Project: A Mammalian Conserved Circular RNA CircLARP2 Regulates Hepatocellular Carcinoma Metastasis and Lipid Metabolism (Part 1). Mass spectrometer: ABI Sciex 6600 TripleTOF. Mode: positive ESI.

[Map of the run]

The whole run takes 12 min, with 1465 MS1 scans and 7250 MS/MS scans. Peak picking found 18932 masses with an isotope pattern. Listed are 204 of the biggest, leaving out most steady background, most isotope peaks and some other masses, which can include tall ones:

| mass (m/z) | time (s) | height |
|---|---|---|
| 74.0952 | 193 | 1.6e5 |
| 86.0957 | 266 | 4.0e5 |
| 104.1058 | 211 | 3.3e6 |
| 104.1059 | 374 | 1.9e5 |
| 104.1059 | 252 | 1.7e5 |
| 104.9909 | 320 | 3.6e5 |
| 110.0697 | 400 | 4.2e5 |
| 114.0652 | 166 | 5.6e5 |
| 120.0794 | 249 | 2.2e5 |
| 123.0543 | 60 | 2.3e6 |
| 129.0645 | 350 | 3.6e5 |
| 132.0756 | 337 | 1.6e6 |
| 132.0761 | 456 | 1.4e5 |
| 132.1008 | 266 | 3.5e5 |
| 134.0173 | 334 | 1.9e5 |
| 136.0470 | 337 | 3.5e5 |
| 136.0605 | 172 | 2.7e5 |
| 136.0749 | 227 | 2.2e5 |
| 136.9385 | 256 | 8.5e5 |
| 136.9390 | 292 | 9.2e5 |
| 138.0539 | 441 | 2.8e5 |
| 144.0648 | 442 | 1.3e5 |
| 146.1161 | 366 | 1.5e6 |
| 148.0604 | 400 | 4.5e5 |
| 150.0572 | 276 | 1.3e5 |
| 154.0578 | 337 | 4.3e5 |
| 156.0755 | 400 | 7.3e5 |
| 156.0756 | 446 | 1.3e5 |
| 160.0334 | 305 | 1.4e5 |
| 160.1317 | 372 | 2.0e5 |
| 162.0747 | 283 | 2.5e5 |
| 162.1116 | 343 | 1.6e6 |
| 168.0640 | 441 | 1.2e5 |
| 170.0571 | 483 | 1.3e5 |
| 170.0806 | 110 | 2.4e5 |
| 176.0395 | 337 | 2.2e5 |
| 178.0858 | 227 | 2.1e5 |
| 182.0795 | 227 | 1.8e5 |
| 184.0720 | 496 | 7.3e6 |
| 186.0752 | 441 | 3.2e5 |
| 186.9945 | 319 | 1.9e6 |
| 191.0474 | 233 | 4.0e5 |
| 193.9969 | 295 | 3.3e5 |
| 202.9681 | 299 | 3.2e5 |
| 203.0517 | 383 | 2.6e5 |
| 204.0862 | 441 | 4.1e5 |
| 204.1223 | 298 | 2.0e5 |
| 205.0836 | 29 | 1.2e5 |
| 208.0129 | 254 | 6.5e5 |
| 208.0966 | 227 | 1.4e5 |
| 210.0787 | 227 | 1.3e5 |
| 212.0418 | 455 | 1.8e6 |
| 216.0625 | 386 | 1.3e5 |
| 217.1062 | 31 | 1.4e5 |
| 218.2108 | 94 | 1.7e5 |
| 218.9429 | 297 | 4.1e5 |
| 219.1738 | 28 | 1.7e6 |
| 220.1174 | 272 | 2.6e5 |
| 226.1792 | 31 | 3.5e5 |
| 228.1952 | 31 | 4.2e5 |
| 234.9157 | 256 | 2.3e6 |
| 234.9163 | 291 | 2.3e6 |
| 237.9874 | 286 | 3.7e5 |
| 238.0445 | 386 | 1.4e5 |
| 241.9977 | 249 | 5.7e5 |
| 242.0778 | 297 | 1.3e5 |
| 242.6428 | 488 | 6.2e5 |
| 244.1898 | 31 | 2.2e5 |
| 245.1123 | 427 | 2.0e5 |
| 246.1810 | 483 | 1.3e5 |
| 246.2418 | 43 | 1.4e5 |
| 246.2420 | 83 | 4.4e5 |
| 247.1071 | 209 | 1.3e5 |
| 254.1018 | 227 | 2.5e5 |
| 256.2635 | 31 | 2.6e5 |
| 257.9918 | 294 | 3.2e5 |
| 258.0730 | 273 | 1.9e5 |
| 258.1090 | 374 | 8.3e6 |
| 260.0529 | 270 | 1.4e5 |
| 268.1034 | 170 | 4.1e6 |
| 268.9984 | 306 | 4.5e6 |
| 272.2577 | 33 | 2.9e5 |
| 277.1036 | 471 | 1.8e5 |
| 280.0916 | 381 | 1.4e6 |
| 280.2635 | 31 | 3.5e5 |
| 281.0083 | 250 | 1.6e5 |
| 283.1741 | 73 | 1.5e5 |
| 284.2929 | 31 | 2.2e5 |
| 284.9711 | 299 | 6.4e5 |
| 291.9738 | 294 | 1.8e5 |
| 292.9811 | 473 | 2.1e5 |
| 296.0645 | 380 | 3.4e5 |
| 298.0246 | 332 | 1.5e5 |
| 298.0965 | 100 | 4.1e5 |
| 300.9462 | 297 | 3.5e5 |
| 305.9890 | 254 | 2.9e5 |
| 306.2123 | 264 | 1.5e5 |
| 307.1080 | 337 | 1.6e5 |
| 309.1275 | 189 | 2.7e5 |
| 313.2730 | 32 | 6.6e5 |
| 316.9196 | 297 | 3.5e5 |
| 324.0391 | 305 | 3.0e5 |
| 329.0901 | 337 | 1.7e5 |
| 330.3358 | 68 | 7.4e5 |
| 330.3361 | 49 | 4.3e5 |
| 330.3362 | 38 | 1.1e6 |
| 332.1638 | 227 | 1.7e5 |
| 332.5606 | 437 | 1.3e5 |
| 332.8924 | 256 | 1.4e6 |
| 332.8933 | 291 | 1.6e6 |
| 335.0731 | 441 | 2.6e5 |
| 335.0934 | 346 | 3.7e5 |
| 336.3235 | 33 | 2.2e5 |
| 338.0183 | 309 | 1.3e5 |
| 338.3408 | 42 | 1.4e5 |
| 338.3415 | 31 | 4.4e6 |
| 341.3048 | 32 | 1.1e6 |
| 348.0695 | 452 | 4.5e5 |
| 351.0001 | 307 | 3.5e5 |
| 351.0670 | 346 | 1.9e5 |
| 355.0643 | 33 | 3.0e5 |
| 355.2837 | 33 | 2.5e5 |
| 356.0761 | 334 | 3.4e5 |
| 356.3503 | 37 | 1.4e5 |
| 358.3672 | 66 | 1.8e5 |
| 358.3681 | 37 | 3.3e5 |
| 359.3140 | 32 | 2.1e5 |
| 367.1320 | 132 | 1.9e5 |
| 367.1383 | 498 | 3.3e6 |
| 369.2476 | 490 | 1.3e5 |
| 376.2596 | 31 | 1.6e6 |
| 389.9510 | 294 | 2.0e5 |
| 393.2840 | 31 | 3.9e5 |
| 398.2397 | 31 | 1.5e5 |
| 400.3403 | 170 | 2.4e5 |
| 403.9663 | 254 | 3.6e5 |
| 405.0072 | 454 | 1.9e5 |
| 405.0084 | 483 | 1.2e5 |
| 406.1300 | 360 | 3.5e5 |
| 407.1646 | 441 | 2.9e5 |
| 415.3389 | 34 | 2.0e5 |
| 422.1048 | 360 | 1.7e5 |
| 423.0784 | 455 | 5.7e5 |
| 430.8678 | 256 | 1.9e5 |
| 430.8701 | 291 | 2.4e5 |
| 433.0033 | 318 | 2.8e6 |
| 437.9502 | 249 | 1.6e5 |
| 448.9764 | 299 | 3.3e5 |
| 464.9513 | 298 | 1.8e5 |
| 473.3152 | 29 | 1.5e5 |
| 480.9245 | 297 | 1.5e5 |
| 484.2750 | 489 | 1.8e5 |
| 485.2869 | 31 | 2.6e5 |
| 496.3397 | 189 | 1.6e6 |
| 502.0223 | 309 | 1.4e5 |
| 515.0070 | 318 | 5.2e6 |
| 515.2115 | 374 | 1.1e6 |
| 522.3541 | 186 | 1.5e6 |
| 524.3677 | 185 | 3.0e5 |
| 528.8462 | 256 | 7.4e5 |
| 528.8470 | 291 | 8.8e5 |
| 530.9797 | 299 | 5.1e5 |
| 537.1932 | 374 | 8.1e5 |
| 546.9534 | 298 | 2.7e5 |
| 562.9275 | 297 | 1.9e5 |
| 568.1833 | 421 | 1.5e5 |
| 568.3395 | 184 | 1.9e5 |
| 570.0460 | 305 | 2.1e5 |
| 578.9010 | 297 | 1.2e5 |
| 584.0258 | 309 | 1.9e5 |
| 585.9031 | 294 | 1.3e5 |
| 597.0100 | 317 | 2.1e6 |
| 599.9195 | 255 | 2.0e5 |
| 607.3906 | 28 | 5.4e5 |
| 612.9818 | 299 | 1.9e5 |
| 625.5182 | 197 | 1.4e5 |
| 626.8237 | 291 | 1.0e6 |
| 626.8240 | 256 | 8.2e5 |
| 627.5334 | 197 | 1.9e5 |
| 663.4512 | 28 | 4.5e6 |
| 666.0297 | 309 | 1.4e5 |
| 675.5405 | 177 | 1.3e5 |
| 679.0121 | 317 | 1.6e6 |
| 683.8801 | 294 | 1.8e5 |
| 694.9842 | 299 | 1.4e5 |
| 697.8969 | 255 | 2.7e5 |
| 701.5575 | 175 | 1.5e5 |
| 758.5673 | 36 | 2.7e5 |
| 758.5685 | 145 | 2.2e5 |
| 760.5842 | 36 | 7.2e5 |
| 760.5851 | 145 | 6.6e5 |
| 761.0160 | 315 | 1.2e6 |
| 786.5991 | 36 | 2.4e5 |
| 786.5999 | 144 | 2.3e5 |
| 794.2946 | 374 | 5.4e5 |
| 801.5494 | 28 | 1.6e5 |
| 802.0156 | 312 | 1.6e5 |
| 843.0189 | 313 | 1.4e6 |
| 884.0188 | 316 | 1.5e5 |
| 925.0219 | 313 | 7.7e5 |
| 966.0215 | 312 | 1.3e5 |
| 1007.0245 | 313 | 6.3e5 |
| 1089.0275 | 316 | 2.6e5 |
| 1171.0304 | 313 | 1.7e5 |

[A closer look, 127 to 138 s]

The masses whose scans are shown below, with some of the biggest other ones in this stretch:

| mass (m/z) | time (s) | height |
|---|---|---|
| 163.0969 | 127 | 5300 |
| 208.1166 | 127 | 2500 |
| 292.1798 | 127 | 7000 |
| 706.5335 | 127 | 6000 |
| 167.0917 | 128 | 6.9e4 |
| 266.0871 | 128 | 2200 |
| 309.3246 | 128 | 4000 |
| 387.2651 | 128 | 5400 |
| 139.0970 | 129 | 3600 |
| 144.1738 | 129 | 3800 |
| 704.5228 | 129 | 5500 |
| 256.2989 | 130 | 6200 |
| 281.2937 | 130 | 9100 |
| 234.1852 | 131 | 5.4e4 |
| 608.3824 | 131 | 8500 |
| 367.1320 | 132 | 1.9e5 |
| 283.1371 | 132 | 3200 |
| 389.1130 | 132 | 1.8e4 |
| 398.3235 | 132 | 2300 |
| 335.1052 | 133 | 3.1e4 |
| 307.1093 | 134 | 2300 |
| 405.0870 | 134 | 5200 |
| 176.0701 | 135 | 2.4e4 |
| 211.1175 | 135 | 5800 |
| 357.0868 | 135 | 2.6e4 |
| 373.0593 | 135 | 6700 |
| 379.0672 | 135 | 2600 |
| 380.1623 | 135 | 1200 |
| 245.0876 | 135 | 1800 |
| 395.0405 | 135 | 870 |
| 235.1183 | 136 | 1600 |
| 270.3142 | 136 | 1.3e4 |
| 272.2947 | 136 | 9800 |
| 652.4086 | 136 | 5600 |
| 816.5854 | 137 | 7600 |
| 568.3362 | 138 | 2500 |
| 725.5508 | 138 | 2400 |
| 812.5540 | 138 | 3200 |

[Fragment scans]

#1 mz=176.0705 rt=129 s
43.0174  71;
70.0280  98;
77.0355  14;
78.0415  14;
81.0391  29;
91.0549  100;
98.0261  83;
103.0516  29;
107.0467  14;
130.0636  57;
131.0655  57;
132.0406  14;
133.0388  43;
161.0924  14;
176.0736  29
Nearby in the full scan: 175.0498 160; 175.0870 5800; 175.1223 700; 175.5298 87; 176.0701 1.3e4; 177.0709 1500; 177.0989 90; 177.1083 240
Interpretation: Composition C10H10NO2+; not identified further. Possibly formed in the source.
Peak assignments:
130.0636 C9H8N+
91.0549 C7H7+
70.0280 C3H4NO+
43.0174 C2H3O+

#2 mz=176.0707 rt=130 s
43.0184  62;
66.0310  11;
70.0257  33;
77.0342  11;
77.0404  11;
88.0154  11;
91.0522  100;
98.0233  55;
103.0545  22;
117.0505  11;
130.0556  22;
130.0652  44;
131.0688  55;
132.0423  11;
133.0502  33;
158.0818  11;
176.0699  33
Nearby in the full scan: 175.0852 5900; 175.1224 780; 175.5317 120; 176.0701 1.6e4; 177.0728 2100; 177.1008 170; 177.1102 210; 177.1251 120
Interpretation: Composition C10H10NO2+; not identified further. Possibly formed in the source. Much of the strong signal is not assigned to this ion.

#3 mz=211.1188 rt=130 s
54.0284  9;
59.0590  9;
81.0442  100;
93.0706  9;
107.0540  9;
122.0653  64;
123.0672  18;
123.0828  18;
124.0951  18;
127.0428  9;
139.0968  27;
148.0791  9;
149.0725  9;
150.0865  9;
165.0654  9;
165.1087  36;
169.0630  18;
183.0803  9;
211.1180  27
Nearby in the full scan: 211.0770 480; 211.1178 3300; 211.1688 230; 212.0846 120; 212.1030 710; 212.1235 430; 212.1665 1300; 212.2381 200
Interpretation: Composition C9H15N4O2+; not identified further. A better scan would help confirm this.

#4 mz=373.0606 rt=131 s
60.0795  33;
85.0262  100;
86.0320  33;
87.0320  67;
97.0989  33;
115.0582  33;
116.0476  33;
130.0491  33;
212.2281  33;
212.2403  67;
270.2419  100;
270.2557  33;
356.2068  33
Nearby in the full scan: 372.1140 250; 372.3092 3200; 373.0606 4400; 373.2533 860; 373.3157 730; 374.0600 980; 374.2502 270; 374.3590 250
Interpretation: Composition C16H18KN2O4S+; not identified further. This ion alone may not settle the call. Much of the strong signal is not assigned to this ion.

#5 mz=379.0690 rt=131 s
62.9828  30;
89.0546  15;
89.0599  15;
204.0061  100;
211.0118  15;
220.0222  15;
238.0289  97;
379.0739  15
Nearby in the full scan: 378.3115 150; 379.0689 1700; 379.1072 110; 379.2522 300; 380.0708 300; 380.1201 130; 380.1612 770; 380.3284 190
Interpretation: Elutes with scan 4, and the two masses fit one molecule, C16H18N2O4S, as [M+K]+ there and [M+2Na-H]+ here. From this scan alone: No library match. Formula candidates: C21H12N2NaO4+, score 0.08. By mass alone: 89.0599 C4H9O2+.

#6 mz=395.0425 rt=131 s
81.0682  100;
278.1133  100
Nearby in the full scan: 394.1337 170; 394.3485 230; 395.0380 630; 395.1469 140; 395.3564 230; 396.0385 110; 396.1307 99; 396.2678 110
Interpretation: Best ion formula, uncertain: C16H17KN2NaO4S+. This ion alone may not settle the call.
Peak assignments:
278.1133 C16H17NNaO2+

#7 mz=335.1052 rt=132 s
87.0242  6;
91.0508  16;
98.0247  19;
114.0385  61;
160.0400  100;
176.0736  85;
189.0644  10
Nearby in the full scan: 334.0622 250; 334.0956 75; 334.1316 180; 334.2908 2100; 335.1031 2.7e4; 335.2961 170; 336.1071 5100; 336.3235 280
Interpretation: Appears at about the same time as scan 4, and together they fit one molecule, C16H18N2O4S, as [M+K]+ there and [M+H]+ here. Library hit: Penicillin G; C16H18N2O4S; [M+H]+; C(C(O)=NC1C(=O)N2C1SC(C)(C)C2C(=O)O)c1ccccc1. Class: Organic acids and derivatives > Carboxylic acids and derivatives.
Peak assignments:
189.0644 C10H9N2O2+
176.0736 C7H14NO2S+
160.0400 C9H6NO2+
98.0247 C4H4NO2+
91.0508 C2H7N2O2+

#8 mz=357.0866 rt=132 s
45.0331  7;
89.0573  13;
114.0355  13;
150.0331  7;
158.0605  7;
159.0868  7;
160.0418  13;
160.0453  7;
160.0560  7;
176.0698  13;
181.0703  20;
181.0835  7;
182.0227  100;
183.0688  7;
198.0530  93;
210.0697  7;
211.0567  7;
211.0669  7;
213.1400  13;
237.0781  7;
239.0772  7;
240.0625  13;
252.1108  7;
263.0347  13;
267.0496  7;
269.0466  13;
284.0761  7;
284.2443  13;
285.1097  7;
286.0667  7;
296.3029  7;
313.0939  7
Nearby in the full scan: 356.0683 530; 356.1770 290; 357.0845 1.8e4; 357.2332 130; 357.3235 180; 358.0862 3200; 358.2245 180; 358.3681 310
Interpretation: Comes out with scan 7, and the two masses fit one molecule, C16H18N2O4S, as [M+H]+ there and [M+Na]+ here. Tentatively Penicillin G, CC1(C)SC2C(NC(=O)Cc3ccccc3)C(=O)N2C1C(=O)O or a related isomer (C16H18N2O4S, [M+Na]+). Likely class: Peptidomimetics.
Peak assignments:
285.1097 C15H18NaO4+
240.0625 C12H11NNaO3+
239.0772 C12H12N2NaO2+
213.1400 C14H17N2+
211.0669 C7H12N2NaO4+
181.0835 C8H14NaO3+
176.0698 C10H10NO2+
160.0418 C6H10NO2S+
45.0331 C2H5O+

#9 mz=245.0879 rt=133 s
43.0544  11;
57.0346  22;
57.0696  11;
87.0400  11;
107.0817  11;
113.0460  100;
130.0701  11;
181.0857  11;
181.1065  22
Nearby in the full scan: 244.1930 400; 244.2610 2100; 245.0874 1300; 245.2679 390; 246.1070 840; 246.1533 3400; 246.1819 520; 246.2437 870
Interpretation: Ion C8H13N4O5+, likely [M+H]+ of C8H12N4O5; structure open.
Peak assignments:
57.0696 C4H9+
57.0346 C3H5O+
43.0544 C3H7+
Ranked candidates for C8H12N4O5 [M+H]+:
Ribavirin, NC(=O)c1ncn(C2OC(CO)C(O)C2O)n1 0.18
Nc1cnn(C2OC(CO)C(O)C2O)c(=O)n1 0.03
Nc1ncn(C2(O)C(O)COC2CO)c(=O)n1 0.03
not listed 0.76

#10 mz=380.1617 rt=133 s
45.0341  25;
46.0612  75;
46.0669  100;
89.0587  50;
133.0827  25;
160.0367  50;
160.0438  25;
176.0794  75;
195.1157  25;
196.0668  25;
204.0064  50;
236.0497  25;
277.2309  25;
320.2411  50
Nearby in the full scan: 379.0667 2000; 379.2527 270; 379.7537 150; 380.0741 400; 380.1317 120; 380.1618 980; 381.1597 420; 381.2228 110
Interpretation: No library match. No formula scored well. By mass alone: 89.0587 C4H9O2+, 45.0341 C2H5O+. The spectrum may be mixed.

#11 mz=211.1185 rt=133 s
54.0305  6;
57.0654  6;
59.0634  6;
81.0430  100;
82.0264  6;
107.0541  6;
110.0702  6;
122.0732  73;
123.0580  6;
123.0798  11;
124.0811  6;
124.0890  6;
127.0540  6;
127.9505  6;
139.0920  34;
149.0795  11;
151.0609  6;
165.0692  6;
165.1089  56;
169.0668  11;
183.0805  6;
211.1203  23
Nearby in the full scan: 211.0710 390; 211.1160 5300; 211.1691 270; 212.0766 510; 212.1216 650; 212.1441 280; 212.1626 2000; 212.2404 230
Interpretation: Best ion formula, uncertain: C9H15N4O2+. This spectrum alone may not be enough to confirm it. Much of the strong signal is not assigned to this ion.

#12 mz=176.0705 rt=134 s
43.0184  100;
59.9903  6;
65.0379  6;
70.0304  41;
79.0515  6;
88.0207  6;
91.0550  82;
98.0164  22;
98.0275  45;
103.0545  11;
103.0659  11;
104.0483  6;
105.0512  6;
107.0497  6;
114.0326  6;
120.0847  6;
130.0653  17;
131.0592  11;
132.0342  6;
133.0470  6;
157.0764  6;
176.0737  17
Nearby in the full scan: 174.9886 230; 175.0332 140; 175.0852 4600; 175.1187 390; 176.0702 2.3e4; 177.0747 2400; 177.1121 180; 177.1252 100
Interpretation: Composition C10H10NO2+; not identified further. Possibly formed in the source.
Peak assignments:
130.0653 C9H8N+
107.0497 C7H7O+
104.0483 C7H6N+
103.0545 C8H7+
91.0550 C7H7+
65.0379 C5H5+
43.0184 C2H3O+

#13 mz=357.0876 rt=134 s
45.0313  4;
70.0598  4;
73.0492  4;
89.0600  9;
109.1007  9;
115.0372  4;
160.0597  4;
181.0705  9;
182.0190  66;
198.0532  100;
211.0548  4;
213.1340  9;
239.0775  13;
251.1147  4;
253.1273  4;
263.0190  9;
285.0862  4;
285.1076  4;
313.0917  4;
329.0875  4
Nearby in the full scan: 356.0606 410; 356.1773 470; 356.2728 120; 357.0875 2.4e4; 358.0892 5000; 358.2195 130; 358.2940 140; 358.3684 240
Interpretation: Comes out with scan 7, and the two masses fit one molecule, C16H18N2O4S, as [M+H]+ there and [M+Na]+ here. [M+Na]+ of C16H18N2O4S; probably Penicillin G, CC1(C)SC2C(NC(=O)Cc3ccccc3)C(=O)N2C1C(=O)O or a near isomer. Likely class: Peptidomimetics.
Peak assignments:
251.1147 C14H16N2NaO+
239.0775 C12H12N2NaO2+
160.0597 C6H10NO4+
115.0372 C3H8NaO3+
109.1007 C8H13+

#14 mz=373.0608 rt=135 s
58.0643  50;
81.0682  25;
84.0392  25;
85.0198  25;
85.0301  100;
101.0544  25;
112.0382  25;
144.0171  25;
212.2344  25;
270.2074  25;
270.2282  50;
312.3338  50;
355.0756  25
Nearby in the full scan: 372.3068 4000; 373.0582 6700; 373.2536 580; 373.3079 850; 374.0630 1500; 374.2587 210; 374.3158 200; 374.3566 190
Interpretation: Elutes with scan 7, and the two masses fit one molecule, C16H18N2O4S, as [M+H]+ there and [M+K]+ here. The ion is then C16H18KN2O4S+.

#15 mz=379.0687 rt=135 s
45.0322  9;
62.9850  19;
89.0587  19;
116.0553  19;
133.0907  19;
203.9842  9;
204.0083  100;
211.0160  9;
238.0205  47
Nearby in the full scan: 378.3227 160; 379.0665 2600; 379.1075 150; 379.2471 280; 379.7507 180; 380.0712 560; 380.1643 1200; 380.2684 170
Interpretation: Comes out with scan 7, and together they fit one molecule, C16H18N2O4S, as [M+H]+ there and [M+2Na-H]+ here. From this scan alone: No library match. No formula scored well. By mass alone: 89.0587 C4H9O2+, 45.0322 C2H5O+.

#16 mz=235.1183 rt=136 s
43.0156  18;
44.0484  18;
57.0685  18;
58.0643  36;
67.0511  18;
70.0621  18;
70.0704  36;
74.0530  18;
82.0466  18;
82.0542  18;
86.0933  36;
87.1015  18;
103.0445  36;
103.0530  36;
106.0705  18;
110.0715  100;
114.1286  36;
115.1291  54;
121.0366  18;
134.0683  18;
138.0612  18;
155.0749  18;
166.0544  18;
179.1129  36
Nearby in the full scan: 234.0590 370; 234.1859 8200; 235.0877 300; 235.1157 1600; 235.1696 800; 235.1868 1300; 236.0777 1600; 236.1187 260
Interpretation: [M+H]+ of C11H14N4O2; best candidate, uncertain: Cyclo(his-pro), O=C1C(Cc2cnc[nH]2)N=C(O)C2CCCN12. Much of the strong signal is not assigned to this ion. The spectrum may be mixed.

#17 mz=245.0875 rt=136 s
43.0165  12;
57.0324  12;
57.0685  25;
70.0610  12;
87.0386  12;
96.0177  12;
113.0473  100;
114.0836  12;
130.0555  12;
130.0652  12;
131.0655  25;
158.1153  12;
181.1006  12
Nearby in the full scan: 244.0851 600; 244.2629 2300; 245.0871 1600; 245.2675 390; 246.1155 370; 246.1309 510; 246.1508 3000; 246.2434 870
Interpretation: Ion C8H13N4O5+, likely [M+H]+ of C8H12N4O5; structure open.
Peak assignments:
96.0177 C3H2N3O+
57.0685 C4H9+
57.0324 C3H5O+

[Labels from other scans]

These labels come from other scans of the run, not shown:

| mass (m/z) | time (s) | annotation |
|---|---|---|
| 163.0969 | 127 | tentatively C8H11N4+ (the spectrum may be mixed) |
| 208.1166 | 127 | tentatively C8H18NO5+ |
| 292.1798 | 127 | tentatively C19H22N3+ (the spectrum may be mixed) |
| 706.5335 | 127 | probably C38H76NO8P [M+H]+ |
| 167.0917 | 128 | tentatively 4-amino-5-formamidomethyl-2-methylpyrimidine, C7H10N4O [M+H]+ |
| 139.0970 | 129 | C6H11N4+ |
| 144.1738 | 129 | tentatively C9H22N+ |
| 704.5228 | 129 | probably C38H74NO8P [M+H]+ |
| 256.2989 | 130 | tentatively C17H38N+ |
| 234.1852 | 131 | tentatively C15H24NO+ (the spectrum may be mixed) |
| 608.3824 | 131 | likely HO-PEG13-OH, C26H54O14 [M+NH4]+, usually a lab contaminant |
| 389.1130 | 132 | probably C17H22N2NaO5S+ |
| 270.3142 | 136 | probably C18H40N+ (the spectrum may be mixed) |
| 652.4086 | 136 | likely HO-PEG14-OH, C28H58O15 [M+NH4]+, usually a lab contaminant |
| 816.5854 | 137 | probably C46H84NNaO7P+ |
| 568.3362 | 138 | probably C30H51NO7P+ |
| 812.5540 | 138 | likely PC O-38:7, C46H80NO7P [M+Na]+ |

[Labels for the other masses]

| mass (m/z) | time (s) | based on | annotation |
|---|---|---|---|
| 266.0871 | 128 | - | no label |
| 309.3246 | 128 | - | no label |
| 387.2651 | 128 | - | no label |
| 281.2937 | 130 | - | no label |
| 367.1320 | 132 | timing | probably [M+H]+ of the molecule that gives 389.1130 (C17H22N2O5S) |
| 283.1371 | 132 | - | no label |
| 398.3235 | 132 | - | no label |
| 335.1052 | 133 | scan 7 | putatively Penicillin G, C16H18N2O4S [M+H]+ |
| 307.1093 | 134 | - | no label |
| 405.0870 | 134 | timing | probably [M+K]+ of the molecule that gives 389.1130 (C17H22N2O5S) |
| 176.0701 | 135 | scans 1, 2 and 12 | C10H10NO2+ |
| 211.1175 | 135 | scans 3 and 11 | probably C9H15N4O2+ |
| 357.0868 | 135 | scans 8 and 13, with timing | probably [M+Na]+ of the molecule that gives 335.1052 (putatively Penicillin G) |
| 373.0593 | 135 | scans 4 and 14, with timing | probably [M+K]+ of the molecule that gives 335.1052 (putatively Penicillin G) |
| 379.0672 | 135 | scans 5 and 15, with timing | probably [M+2Na-H]+ of the molecule that gives 335.1052 (putatively Penicillin G) |
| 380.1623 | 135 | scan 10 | no label |
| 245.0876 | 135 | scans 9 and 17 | probably C8H12N4O5 [M+H]+ |
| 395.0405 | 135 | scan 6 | tentatively C16H17KN2NaO4S+ |
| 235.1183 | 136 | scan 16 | tentatively Cyclo(his-pro), C11H14N4O2 [M+H]+ (the spectrum may be mixed) |
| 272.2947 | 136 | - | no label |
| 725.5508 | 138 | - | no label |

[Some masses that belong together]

- At 132 s, 3 masses probably come from one molecule, C17H22N2O5S: 389.1130 [M+Na]+, 367.1320 [M+H]+ and 405.0870 [M+K]+.
- At 133 s, 4 masses probably come from one molecule, putatively Penicillin G (C16H18N2O4S): 335.1052 [M+H]+, 357.0868 [M+Na]+, 373.0593 [M+K]+ and 379.0672 [M+2Na-H]+.